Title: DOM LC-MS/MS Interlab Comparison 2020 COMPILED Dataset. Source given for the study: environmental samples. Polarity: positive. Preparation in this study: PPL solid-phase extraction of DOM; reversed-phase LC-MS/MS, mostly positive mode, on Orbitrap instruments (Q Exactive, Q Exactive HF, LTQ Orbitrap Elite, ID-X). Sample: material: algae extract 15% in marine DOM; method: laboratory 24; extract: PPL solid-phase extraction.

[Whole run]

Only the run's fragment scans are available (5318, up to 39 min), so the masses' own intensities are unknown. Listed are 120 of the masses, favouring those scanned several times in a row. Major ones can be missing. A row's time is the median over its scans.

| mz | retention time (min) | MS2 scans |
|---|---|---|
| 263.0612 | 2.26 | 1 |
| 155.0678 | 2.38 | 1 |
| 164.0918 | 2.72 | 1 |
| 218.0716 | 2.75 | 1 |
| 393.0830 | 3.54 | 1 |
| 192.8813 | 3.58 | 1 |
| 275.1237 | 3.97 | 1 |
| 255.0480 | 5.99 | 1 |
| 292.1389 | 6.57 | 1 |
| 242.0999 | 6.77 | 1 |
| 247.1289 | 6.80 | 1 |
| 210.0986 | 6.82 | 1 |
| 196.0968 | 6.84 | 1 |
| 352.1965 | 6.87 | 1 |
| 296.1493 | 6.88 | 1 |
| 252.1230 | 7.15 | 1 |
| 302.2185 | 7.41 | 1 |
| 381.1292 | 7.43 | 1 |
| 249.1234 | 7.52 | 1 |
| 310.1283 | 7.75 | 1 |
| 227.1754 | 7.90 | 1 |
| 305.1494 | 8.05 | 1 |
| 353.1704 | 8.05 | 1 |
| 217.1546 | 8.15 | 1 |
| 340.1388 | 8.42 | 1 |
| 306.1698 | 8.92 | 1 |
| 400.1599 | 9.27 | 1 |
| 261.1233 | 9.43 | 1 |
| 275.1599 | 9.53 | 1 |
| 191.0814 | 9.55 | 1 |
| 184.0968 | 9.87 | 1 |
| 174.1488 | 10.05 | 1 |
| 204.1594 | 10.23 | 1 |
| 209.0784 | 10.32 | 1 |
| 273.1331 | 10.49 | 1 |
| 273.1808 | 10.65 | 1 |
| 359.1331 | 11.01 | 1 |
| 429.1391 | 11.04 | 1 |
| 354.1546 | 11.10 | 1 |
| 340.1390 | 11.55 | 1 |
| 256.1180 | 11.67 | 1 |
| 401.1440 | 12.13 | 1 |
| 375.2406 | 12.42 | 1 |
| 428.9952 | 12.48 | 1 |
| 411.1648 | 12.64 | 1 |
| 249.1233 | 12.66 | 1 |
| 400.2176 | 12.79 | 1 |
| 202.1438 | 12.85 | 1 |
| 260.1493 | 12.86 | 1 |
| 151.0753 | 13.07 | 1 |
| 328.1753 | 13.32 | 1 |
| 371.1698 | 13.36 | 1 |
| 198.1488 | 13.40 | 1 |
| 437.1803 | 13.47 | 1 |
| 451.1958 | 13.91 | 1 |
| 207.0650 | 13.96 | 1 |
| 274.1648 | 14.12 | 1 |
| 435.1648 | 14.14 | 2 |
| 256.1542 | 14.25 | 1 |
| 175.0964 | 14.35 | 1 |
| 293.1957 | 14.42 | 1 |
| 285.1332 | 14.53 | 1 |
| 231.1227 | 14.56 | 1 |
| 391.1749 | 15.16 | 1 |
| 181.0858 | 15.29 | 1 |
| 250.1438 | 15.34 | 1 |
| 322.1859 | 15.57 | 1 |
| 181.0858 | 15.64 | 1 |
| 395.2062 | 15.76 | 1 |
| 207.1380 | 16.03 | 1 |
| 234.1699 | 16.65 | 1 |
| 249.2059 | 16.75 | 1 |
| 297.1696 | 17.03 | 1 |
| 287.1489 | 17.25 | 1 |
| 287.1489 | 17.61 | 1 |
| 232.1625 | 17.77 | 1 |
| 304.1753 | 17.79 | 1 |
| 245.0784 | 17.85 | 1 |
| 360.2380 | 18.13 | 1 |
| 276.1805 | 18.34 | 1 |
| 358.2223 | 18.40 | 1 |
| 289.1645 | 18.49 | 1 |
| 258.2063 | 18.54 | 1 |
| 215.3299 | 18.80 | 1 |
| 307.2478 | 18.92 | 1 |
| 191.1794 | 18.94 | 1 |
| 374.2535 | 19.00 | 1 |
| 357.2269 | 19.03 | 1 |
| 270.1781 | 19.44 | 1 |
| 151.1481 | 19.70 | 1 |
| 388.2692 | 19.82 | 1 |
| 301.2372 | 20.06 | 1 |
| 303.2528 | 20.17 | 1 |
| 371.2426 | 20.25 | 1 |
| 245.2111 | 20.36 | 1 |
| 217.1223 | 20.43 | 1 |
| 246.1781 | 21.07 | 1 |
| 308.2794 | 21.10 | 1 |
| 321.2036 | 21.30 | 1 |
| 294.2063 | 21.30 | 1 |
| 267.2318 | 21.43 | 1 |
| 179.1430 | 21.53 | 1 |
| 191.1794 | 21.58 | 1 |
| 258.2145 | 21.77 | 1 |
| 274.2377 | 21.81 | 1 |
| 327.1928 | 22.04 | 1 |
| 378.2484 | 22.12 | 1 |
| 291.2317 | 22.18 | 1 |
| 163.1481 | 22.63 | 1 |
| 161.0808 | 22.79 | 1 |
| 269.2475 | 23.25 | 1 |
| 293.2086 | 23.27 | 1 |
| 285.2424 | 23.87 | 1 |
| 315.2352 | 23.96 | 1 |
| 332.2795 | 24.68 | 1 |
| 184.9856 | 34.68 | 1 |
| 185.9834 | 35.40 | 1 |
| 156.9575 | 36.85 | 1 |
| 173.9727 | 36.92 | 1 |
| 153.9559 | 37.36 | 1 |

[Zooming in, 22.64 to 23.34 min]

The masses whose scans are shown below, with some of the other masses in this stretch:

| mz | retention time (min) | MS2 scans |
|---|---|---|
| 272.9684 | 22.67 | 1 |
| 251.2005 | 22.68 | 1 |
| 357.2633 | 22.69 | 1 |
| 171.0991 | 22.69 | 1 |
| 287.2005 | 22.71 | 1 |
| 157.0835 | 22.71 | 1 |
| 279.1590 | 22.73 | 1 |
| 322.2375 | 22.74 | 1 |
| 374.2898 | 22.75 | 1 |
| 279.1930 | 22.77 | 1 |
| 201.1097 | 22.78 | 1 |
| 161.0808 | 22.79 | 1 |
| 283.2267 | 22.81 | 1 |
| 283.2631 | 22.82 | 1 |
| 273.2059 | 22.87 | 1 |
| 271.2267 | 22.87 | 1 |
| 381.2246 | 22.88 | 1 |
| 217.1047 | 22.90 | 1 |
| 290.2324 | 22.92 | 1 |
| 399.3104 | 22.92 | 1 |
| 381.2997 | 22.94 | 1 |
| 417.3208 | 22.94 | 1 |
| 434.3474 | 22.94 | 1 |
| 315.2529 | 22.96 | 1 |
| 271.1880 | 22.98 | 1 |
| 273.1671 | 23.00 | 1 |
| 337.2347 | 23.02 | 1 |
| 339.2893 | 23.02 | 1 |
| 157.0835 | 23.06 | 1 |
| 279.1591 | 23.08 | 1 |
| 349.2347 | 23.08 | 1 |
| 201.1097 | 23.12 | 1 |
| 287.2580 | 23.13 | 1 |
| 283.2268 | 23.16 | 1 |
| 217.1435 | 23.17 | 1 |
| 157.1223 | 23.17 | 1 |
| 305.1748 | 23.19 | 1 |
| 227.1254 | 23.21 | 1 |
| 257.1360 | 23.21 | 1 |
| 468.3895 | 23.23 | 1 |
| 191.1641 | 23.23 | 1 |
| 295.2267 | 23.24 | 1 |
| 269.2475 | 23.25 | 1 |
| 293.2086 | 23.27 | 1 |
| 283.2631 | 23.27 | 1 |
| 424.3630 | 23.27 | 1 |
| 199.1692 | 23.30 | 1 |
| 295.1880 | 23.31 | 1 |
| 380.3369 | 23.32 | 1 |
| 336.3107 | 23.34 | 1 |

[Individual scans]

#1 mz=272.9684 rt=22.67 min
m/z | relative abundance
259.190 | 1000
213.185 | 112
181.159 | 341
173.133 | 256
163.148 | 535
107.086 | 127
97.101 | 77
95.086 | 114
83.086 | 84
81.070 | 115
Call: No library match. No confident formula.

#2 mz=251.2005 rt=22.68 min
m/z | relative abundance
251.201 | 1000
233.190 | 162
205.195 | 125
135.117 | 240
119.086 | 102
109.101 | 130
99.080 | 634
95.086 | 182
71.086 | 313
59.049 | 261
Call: Composition C16H27O2+; not identified further. Confidence 1.00.
Peaks: 59.049 = C3H7O+ | 71.086 = C5H11+ | 95.086 = C7H11+ | 99.080 = C6H11O+ | 109.101 = C8H13+ | 119.086 = C9H11+ | 135.117 = C10H15+ | 205.195 = C15H25+ (loss of CH2O2) | 233.190 = C16H25O+ (loss of H2O) | 251.201 = precursor

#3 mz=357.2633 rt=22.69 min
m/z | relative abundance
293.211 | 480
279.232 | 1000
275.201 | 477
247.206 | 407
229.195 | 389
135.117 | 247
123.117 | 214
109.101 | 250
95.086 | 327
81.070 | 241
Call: Likely formula C20H36O5 ([M+H]+, ion C20H37O5+). Confidence 0.89.
Peaks: 81.070 = C6H9+ | 95.086 = C7H11+ | 109.101 = C8H13+ | 123.117 = C9H15+ | 135.117 = C10H15+ | 229.195 = C17H25+ | 247.206 = C17H27O+ | 275.201 = C18H27O2+ | 279.232 = C18H31O2+ (loss of C2H6O3) | 293.211 = C18H29O3+

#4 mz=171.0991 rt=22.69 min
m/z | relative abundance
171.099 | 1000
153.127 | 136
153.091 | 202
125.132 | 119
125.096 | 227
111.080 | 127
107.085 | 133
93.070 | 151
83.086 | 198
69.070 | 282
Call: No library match. No confident formula.

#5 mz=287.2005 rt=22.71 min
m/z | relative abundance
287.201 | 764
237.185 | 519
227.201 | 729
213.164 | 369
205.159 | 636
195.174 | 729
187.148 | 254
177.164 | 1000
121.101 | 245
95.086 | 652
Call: Composition C19H27O2+; not identified further. Confidence 1.00.
Peaks: 95.086 = C7H11+ | 121.101 = C9H13+ | 177.164 = C13H21+ | 187.148 = C14H19+ | 195.174 = C13H23O+ (loss of C6H4O) | 205.159 = C14H21O+ (loss of C5H6O) | 213.164 = C16H21+ (loss of C3H6O2) | 237.185 = C15H25O2+ (loss of C4H2) | 287.201 = precursor

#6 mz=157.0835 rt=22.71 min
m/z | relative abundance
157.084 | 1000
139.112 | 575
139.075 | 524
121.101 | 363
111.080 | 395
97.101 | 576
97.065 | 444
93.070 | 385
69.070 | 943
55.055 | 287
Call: Likely formula C6H14O3 ([M+Na]+, ion C6H14NaO3+).

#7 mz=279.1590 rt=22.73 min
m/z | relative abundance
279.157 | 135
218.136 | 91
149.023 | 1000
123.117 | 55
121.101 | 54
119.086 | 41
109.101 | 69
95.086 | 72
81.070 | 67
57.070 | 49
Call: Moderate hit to Dibutyl phthalate, C(=O)(OCCCC)c1ccccc1C(=O)OCCCC; C16H22O4 as [M+H]+. The formula is firmer than the structure.
Peaks: 81.070 = C6H9+ | 95.086 = C7H11+ | 109.101 = C8H13+ | 119.086 = C9H11+ | 121.101 = C9H13+ | 123.117 = C9H15+ | 149.023 = C8H5O3+ | 279.157 = precursor

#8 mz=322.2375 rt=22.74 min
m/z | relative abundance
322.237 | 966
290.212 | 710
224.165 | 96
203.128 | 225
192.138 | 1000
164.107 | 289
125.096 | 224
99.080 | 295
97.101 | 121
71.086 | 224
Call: Likely formula C19H31NO3 ([M+H]+, ion C19H32NO3+). Confidence 0.98. Class: Organooxygen compounds.
Peaks: 71.086 = C5H11+ | 97.101 = C7H13+ | 99.080 = C6H11O+ | 125.096 = C8H13O+ | 164.107 = C10H14NO+ | 192.138 = C12H18NO+ | 224.165 = C13H22NO2+ (loss of C6H10O) | 290.212 = C18H28NO2+ (loss of CH4O) | 322.237 = precursor

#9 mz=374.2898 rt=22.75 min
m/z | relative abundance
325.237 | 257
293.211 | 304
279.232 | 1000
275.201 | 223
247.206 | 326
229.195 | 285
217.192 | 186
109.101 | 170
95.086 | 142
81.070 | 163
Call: Elutes with scan 3, and together they fit one molecule, C20H36O5, as [M+H]+ there and [M+NH4]+ here. The ion is then C20H40NO5+.
Peaks: 81.070 = C6H9+ | 95.086 = C7H11+ | 109.101 = C8H13+ | 229.195 = C17H25+ | 247.206 = C17H27O+ | 275.201 = C18H27O2+ | 279.232 = C18H31O2+ | 293.211 = C18H29O3+ | 325.237 = C19H33O4+

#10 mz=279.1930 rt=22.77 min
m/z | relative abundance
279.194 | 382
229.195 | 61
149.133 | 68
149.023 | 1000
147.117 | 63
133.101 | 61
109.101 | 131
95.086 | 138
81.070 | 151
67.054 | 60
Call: Composition C15H28NaO3+; not identified further. Another ion of the same compound would help confirm this.

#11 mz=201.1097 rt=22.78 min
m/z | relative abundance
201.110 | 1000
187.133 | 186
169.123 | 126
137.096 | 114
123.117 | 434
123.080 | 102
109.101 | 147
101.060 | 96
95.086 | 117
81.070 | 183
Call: Tentative composition C8H18NaO4+. The call may need more than this one scan.

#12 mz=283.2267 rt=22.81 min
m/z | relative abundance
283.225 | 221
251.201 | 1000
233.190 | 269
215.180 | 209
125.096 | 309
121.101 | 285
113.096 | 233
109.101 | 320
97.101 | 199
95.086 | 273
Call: A weak lead: FA 16:2;O methyl ester, C17H30O3, [M+H]+. Confidence 0.80.
Peaks: 95.086 = C7H11+ | 97.101 = C7H13+ | 109.101 = C8H13+ | 113.096 = C7H13O+ | 121.101 = C9H13+ | 125.096 = C8H13O+ | 215.180 = C16H23+ | 233.190 = C16H25O+ | 251.201 = C16H27O2+ (loss of CH4O) | 283.225 = precursor

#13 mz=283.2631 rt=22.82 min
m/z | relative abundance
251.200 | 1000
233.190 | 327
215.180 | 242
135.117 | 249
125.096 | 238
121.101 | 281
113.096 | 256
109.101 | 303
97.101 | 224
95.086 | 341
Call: Likely formula C18H34O2 ([M+H]+, ion C18H35O2+). Confidence 0.83.
Peaks: 95.086 = C7H11+ | 97.101 = C7H13+ | 109.101 = C8H13+ | 113.096 = C7H13O+ | 121.101 = C9H13+ | 125.096 = C8H13O+ | 135.117 = C10H15+

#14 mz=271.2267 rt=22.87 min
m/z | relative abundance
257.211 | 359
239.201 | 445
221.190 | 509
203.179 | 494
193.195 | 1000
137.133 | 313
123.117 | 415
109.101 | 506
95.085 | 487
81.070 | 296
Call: Composition C16H31O3+; not identified further. Confidence 1.00.
Peaks: 81.070 = C6H9+ | 95.085 = C7H11+ | 109.101 = C8H13+ | 123.117 = C9H15+ | 137.133 = C10H17+ | 193.195 = C14H25+ (loss of C2H6O3) | 203.179 = C15H23+ | 221.190 = C15H25O+ | 239.201 = C15H27O2+ (loss of CH4O) | 257.211 = C15H29O3+ (loss of CH2)

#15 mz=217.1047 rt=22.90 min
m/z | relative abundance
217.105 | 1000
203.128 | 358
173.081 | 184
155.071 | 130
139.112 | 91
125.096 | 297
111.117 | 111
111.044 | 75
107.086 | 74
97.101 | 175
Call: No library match. No confident formula. Low-mass fragments fit 173.081 C8H13O4+, 107.086 C8H11+.

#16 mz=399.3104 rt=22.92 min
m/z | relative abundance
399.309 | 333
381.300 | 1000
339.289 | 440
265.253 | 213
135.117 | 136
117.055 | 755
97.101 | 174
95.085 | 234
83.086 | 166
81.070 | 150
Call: Tentative composition C23H43O5+.
Peaks: 81.070 = C6H9+ | 83.086 = C6H11+ | 95.085 = C7H11+ | 97.101 = C7H13+ | 117.055 = C5H9O3+ | 135.117 = C10H15+ | 265.253 = C18H33O+ | 339.289 = C21H39O3+ (loss of C2H4O2) | 381.300 = C23H41O4+ (loss of H2O) | 399.309 = precursor

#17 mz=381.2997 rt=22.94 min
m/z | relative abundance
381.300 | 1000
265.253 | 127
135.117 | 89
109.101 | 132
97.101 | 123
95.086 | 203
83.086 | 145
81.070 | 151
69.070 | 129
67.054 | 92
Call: Composition C23H41O4+; not identified further. Confidence 1.00.
Peaks: 67.054 = C5H7+ | 69.070 = C5H9+ | 81.070 = C6H9+ | 83.086 = C6H11+ | 95.086 = C7H11+ | 97.101 = C7H13+ | 109.101 = C8H13+ | 135.117 = C10H15+ | 265.253 = C18H33O+ | 381.300 = precursor

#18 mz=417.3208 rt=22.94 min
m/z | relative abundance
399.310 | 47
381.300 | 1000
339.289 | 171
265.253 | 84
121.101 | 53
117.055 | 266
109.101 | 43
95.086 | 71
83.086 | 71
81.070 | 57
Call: Tentative composition C23H45O6+.
Peaks: 81.070 = C6H9+ | 83.086 = C6H11+ | 95.086 = C7H11+ | 109.101 = C8H13+ | 117.055 = C5H9O3+ | 121.101 = C9H13+ | 265.253 = C18H33O+ | 339.289 = C21H39O3+ (loss of C2H6O3) | 381.300 = C23H41O4+ (loss of 2 H2O) | 399.310 = C23H43O5+ (loss of H2O)

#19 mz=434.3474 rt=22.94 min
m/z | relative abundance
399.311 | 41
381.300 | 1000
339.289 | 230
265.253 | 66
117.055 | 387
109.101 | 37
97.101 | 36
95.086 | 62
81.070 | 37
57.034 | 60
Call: Tentative composition C23H48NO6+.
Peaks: 57.034 = C3H5O+ | 95.086 = C7H11+ | 117.055 = C5H9O3+ | 339.289 = C21H39O3+ | 381.300 = C23H41O4+ (loss of 2 H2O + NH3) | 399.311 = C23H43O5+ (loss of H2O + NH3)

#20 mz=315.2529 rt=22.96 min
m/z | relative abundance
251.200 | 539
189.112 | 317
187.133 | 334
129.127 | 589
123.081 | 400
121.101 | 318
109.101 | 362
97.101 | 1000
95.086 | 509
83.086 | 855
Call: Likely formula C18H34O4 ([M+H]+, ion C18H35O4+). Confidence 0.96.
Peaks: 83.086 = C6H11+ | 95.086 = C7H11+ | 97.101 = C7H13+ | 109.101 = C8H13+ | 121.101 = C9H13+ | 123.081 = C8H11O+ | 129.127 = C8H17O+ | 187.133 = C10H19O3+ | 189.112 = C9H17O4+ | 251.200 = C16H27O2+

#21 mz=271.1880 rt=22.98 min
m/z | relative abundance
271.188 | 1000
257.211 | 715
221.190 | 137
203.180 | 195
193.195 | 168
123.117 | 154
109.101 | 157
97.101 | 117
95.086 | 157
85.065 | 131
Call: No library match. No confident formula.

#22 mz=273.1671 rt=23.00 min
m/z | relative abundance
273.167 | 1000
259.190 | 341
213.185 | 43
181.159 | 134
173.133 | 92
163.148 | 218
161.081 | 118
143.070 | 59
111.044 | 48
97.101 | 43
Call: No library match. No confident formula. Low-mass fragments fit 173.133 C13H17+, 163.148 C12H19+, 97.101 C7H13+.

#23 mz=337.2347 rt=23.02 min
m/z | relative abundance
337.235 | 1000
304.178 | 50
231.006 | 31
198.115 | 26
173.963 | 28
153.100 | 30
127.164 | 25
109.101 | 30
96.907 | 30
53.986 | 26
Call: Composition C18H34NaO4+; not identified further. Another ion of the same compound would help confirm this.

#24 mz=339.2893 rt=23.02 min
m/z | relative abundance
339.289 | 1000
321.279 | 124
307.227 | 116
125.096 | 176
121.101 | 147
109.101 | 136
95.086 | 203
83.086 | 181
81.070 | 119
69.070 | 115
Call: Composition C21H39O3+; not identified further. Confidence 0.99.
Peaks: 69.070 = C5H9+ | 81.070 = C6H9+ | 83.086 = C6H11+ | 95.086 = C7H11+ | 109.101 = C8H13+ | 121.101 = C9H13+ | 125.096 = C8H13O+ | 321.279 = C21H37O2+ (loss of H2O) | 339.289 = precursor

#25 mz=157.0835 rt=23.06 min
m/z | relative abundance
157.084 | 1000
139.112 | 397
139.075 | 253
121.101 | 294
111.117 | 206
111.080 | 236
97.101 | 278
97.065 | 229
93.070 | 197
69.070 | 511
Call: Likely formula C6H14O3 ([M+Na]+, ion C6H14NaO3+).

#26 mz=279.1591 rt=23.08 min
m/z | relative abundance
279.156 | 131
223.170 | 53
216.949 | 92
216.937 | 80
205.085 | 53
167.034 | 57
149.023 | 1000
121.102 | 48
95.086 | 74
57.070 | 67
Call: Likely formula C16H22O4 ([M+H]+, ion C16H23O4+). Confidence 0.88.
Peaks: 57.070 = C4H9+ | 95.086 = C7H11+ | 121.102 = C9H13+ | 149.023 = C8H5O3+ | 167.034 = C8H7O4+ | 205.085 = C12H13O3+ (loss of C4H10O) | 223.170 = C14H23O2+ (loss of C2O2) | 279.156 = precursor

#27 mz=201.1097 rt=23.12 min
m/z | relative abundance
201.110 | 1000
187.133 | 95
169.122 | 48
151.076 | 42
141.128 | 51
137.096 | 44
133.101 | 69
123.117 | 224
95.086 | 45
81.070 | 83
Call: Tentative composition C8H18NaO4+. The call may need more than this one scan.

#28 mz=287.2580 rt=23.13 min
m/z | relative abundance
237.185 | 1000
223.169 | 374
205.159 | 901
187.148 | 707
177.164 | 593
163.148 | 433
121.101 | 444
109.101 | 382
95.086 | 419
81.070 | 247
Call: Likely formula C17H34O3 ([M+H]+, ion C17H35O3+). Much of the strong signal is not assigned to this ion.

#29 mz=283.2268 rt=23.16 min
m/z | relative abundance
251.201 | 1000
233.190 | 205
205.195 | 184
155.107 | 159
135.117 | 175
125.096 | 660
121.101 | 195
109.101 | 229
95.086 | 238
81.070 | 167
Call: A weak lead: FA 16:2;O methyl ester, C17H30O3, [M+H]+. Confidence 0.60.
Peaks: 81.070 = C6H9+ | 95.086 = C7H11+ | 109.101 = C8H13+ | 121.101 = C9H13+ | 125.096 = C8H13O+ | 135.117 = C10H15+ | 155.107 = C9H15O2+ | 205.195 = C15H25+ (loss of C2H6O3) | 233.190 = C16H25O+ | 251.201 = C16H27O2+ (loss of CH4O)

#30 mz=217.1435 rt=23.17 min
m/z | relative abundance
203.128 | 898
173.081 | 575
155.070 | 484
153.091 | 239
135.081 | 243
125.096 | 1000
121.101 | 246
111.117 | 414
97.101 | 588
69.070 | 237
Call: Likely formula C11H20O4 ([M+H]+, ion C11H21O4+). Confidence 0.95.
Peaks: 69.070 = C5H9+ | 97.101 = C7H13+ | 111.117 = C8H15+ | 121.101 = C9H13+ | 125.096 = C8H13O+ (loss of C3H8O3) | 135.081 = C9H11O+ | 153.091 = C9H13O2+ | 155.070 = C8H11O3+ | 173.081 = C8H13O4+ (loss of C3H8) | 203.128 = C10H19O4+ (loss of CH2)

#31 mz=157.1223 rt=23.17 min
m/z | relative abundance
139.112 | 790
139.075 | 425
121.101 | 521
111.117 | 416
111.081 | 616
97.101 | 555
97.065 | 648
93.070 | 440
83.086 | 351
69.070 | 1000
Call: Composition C9H17O2+; not identified further. Confidence 1.00.
Peaks: 69.070 = C5H9+ (loss of C4H8O2) | 83.086 = C6H11+ (loss of C3H6O2) | 93.070 = C7H9+ | 97.065 = C6H9O+ (loss of C3H8O) | 97.101 = C7H13+ (loss of C2H4O2) | 111.081 = C7H11O+ (loss of C2H6O) | 111.117 = C8H15+ (loss of CH2O2) | 121.101 = C9H13+ (loss of 2 H2O) | 139.112 = C9H15O+ (loss of H2O)

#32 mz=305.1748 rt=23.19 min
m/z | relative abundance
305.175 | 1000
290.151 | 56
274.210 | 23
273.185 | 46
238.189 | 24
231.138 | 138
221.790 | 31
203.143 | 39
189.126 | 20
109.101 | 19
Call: Composition C18H25O4+; not identified further. Confidence 0.99.
Peaks: 109.101 = C8H13+ | 203.143 = C14H19O+ | 231.138 = C15H19O2+ (loss of C3H6O2) | 290.151 = C17H22O4+• | 305.175 = precursor

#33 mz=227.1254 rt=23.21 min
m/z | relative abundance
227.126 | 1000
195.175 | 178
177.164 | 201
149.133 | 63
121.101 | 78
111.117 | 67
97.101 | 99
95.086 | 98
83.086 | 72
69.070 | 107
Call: Likely formula C10H20O4 ([M+Na]+, ion C10H20NaO4+). Confidence 0.86.
Peaks: 69.070 = C5H9+ | 83.086 = C6H11+ | 95.086 = C7H11+ | 97.101 = C7H13+ | 111.117 = C8H15+ | 121.101 = C9H13+ | 227.126 = precursor

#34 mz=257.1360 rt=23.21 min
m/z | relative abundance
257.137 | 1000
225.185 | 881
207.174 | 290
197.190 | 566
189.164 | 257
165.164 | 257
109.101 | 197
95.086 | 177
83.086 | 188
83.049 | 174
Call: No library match. No confident formula. Low-mass fragments fit 95.086 C7H11+, 83.086 C6H11+.

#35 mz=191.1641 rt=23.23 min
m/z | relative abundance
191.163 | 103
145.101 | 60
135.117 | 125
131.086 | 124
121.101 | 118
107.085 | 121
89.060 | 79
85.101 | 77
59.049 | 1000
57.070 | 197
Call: Likely formula C10H22O3 ([M+H]+, ion C10H23O3+). Confidence 0.95.
Peaks: 57.070 = C4H9+ | 59.049 = C3H7O+ | 85.101 = C6H13+ | 89.060 = C4H9O2+ | 107.085 = C8H11+ | 121.101 = C9H13+ | 191.163 = precursor

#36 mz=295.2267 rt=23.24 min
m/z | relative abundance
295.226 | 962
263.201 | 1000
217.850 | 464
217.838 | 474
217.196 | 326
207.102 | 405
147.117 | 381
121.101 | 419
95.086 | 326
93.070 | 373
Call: Composition C18H31O3+; not identified further. Confidence 0.99.
Peaks: 93.070 = C7H9+ | 95.086 = C7H11+ | 121.101 = C9H13+ | 147.117 = C11H15+ | 217.196 = C16H25+ (loss of C2H6O3) | 263.201 = C17H27O2+ (loss of CH4O) | 295.226 = precursor

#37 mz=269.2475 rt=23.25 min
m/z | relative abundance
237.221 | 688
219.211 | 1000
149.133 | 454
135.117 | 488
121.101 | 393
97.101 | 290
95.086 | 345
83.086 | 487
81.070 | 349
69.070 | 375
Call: Composition C17H33O2+; not identified further. Confidence 1.00.
Peaks: 69.070 = C5H9+ | 81.070 = C6H9+ | 83.086 = C6H11+ | 95.086 = C7H11+ | 97.101 = C7H13+ | 121.101 = C9H13+ | 135.117 = C10H15+ | 219.211 = C16H27+ | 237.221 = C16H29O+ (loss of CH4O)
Chance of each structure for C17H34O3 [M+H-H2O]+: methyl 7-hydroxyhexadecanoate, CCCCCCCCCC(O)CCCCCC(=O)OC 7% | methyl 10-hydroxyhexadecanoate, CCCCCCC(O)CCCCCCCCC(=O)OC 7% | methyl 8-hydroxyhexadecanoate, CCCCCCCCC(O)CCCCCCC(=O)OC 6% | methyl 6-hydroxyhexadecanoate, CCCCCCCCCCC(O)CCCCC(=O)OC 5% | methyl 9-hydroxyhexadecanoate, CCCCCCCC(O)CCCCCCCC(=O)OC 3% | something else 72%

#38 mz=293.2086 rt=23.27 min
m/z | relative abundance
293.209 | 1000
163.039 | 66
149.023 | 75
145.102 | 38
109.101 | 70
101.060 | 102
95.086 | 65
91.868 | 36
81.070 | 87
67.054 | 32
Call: Tentative composition C16H30NaO3+. Another ion of the same compound would help confirm this. Confidence 0.89.
Peaks: 67.054 = C5H7+ | 81.070 = C6H9+ | 95.086 = C7H11+ | 101.060 = C5H9O2+ | 109.101 = C8H13+ | 145.102 = C11H13+ | 293.209 = precursor

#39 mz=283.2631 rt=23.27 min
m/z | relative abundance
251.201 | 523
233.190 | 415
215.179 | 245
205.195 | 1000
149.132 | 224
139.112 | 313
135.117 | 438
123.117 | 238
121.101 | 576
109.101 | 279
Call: Likely formula C18H34O2 ([M+H]+, ion C18H35O2+). Confidence 0.82.
Peaks: 109.101 = C8H13+ | 121.101 = C9H13+ | 123.117 = C9H15+ | 135.117 = C10H15+ | 139.112 = C9H15O+ | 149.132 = C11H17+ | 205.195 = C15H25+

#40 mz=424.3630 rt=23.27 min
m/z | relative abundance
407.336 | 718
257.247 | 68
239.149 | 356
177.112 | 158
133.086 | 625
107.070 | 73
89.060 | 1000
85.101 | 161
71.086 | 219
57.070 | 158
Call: Likely Laureth-5, CCCCCCCCCCCCOCCOCCOCCOCCOCCO or a close isomer (C22H46O6, [M+NH4]+). Confidence 0.74. Class: Organooxygen compounds.
Peaks: 57.070 = C4H9+ | 71.086 = C5H11+ | 85.101 = C6H13+ | 107.070 = C4H11O3+ | 239.149 = C10H23O6+ | 407.336 = C22H47O6+ (loss of NH3)

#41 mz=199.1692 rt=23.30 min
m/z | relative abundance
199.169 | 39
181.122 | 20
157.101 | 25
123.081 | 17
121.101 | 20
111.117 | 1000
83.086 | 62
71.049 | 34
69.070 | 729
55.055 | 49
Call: Composition C12H23O2+; not identified further. Confidence 1.00.
Peaks: 55.055 = C4H7+ | 69.070 = C5H9+ | 83.086 = C6H11+ | 111.117 = C8H15+ (loss of C4H8O2) | 199.169 = precursor

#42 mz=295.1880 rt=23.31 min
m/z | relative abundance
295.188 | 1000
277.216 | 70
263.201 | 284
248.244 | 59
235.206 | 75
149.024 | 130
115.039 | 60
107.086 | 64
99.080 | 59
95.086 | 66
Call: Tentative composition C15H28NaO4+. Another ion of the same compound would help confirm this.

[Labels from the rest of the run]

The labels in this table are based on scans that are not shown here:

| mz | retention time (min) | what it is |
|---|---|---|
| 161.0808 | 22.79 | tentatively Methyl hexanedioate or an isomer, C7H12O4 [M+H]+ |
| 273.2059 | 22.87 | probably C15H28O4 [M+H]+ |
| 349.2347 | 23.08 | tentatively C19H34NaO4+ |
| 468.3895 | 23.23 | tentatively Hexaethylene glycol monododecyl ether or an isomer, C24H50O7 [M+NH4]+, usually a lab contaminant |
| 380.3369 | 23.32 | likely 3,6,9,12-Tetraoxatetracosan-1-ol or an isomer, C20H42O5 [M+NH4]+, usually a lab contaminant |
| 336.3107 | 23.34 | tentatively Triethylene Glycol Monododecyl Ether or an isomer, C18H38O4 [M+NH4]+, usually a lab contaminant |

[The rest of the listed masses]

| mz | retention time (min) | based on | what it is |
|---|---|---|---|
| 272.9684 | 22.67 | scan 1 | unassigned |
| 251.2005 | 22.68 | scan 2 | C16H27O2+ |
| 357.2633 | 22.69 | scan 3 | probably C20H36O5 [M+H]+ |
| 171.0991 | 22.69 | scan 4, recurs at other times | unassigned (perhaps background, or a peak's tail) |
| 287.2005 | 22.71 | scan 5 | C19H27O2+ |
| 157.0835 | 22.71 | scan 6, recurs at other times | probably C6H14O3 [M+Na]+ (perhaps background, or a peak's tail) |
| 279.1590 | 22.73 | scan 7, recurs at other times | tentatively Dibutyl phthalate or an isomer, C16H22O4 [M+H]+, usually a lab contaminant (perhaps background, or a peak's tail) |
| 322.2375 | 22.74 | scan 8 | probably C19H31NO3 [M+H]+ |
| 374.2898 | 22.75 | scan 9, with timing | probably [M+NH4]+ of the molecule that gives 357.2633 (C20H36O5) |
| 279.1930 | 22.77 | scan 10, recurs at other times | probably C15H28NaO3+ (perhaps background, or a peak's tail) |
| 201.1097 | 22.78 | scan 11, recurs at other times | tentatively C8H18NaO4+ (perhaps background, or a peak's tail) |
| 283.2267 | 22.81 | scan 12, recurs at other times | tentatively FA 16:2;O methyl ester, C17H30O3 [M+H]+ (perhaps background, or a peak's tail) |
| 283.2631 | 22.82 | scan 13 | probably C18H34O2 [M+H]+ |
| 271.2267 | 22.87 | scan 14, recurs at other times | C16H31O3+ (perhaps background, or a peak's tail) |
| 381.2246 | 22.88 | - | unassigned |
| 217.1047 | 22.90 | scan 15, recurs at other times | unassigned (perhaps background, or a peak's tail) |
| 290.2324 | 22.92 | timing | probably [M+NH4]+ of the molecule that gives 273.2059 (C15H28O4) |
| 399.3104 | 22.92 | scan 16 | tentatively C23H43O5+ |
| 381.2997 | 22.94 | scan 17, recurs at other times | C23H41O4+ (perhaps background, or a peak's tail) |
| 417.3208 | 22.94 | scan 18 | tentatively C23H45O6+ |
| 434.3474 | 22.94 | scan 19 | tentatively C23H48NO6+ |
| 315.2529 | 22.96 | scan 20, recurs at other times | probably C18H34O4 [M+H]+ (perhaps background, or a peak's tail) |
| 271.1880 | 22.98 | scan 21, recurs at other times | unassigned (perhaps background, or a peak's tail) |
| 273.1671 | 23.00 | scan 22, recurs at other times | unassigned (perhaps background, or a peak's tail) |
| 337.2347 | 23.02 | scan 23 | probably C18H34NaO4+ |
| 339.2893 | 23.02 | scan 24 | C21H39O3+ |
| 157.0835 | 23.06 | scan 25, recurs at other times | probably C6H14O3 [M+Na]+ (perhaps background, or a peak's tail) |
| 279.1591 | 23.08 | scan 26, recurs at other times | probably C16H22O4 [M+H]+ (perhaps background, or a peak's tail) |
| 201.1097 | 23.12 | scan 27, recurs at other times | tentatively C8H18NaO4+ (perhaps background, or a peak's tail) |
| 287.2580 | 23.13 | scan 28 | probably C17H34O3 [M+H]+ (the spectrum may be mixed) |
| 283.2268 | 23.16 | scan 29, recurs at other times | tentatively FA 16:2;O methyl ester, C17H30O3 [M+H]+ (perhaps background, or a peak's tail) |
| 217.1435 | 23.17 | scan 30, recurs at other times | probably C11H20O4 [M+H]+ (perhaps background, or a peak's tail) |
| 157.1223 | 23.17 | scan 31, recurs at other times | C9H17O2+ (perhaps background, or a peak's tail) |
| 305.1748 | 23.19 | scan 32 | C18H25O4+ |
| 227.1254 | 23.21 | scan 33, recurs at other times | probably C10H20O4 [M+Na]+ (perhaps background, or a peak's tail) |
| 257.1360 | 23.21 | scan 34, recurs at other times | unassigned (perhaps background, or a peak's tail) |
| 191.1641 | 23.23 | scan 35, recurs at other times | probably C10H22O3 [M+H]+ (perhaps background, or a peak's tail) |
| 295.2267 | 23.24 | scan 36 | C18H31O3+ |
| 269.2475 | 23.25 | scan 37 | C17H33O2+ |
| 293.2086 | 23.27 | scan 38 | tentatively C16H30NaO3+ |
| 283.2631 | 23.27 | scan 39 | probably C18H34O2 [M+H]+ |
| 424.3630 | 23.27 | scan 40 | likely Laureth-5 or an isomer, C22H46O6 [M+NH4]+, usually a lab contaminant |
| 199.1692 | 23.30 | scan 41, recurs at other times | C12H23O2+ (perhaps background, or a peak's tail) |
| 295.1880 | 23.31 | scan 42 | tentatively C15H28NaO4+ |

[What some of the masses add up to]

- At 22.69 min, 2 masses probably come from one molecule, C20H36O5: 357.2633 [M+H]+ and 374.2898 [M+NH4]+.
- At 22.87 min, 2 masses probably come from one molecule, C15H28O4: 273.2059 [M+H]+ and 290.2324 [M+NH4]+.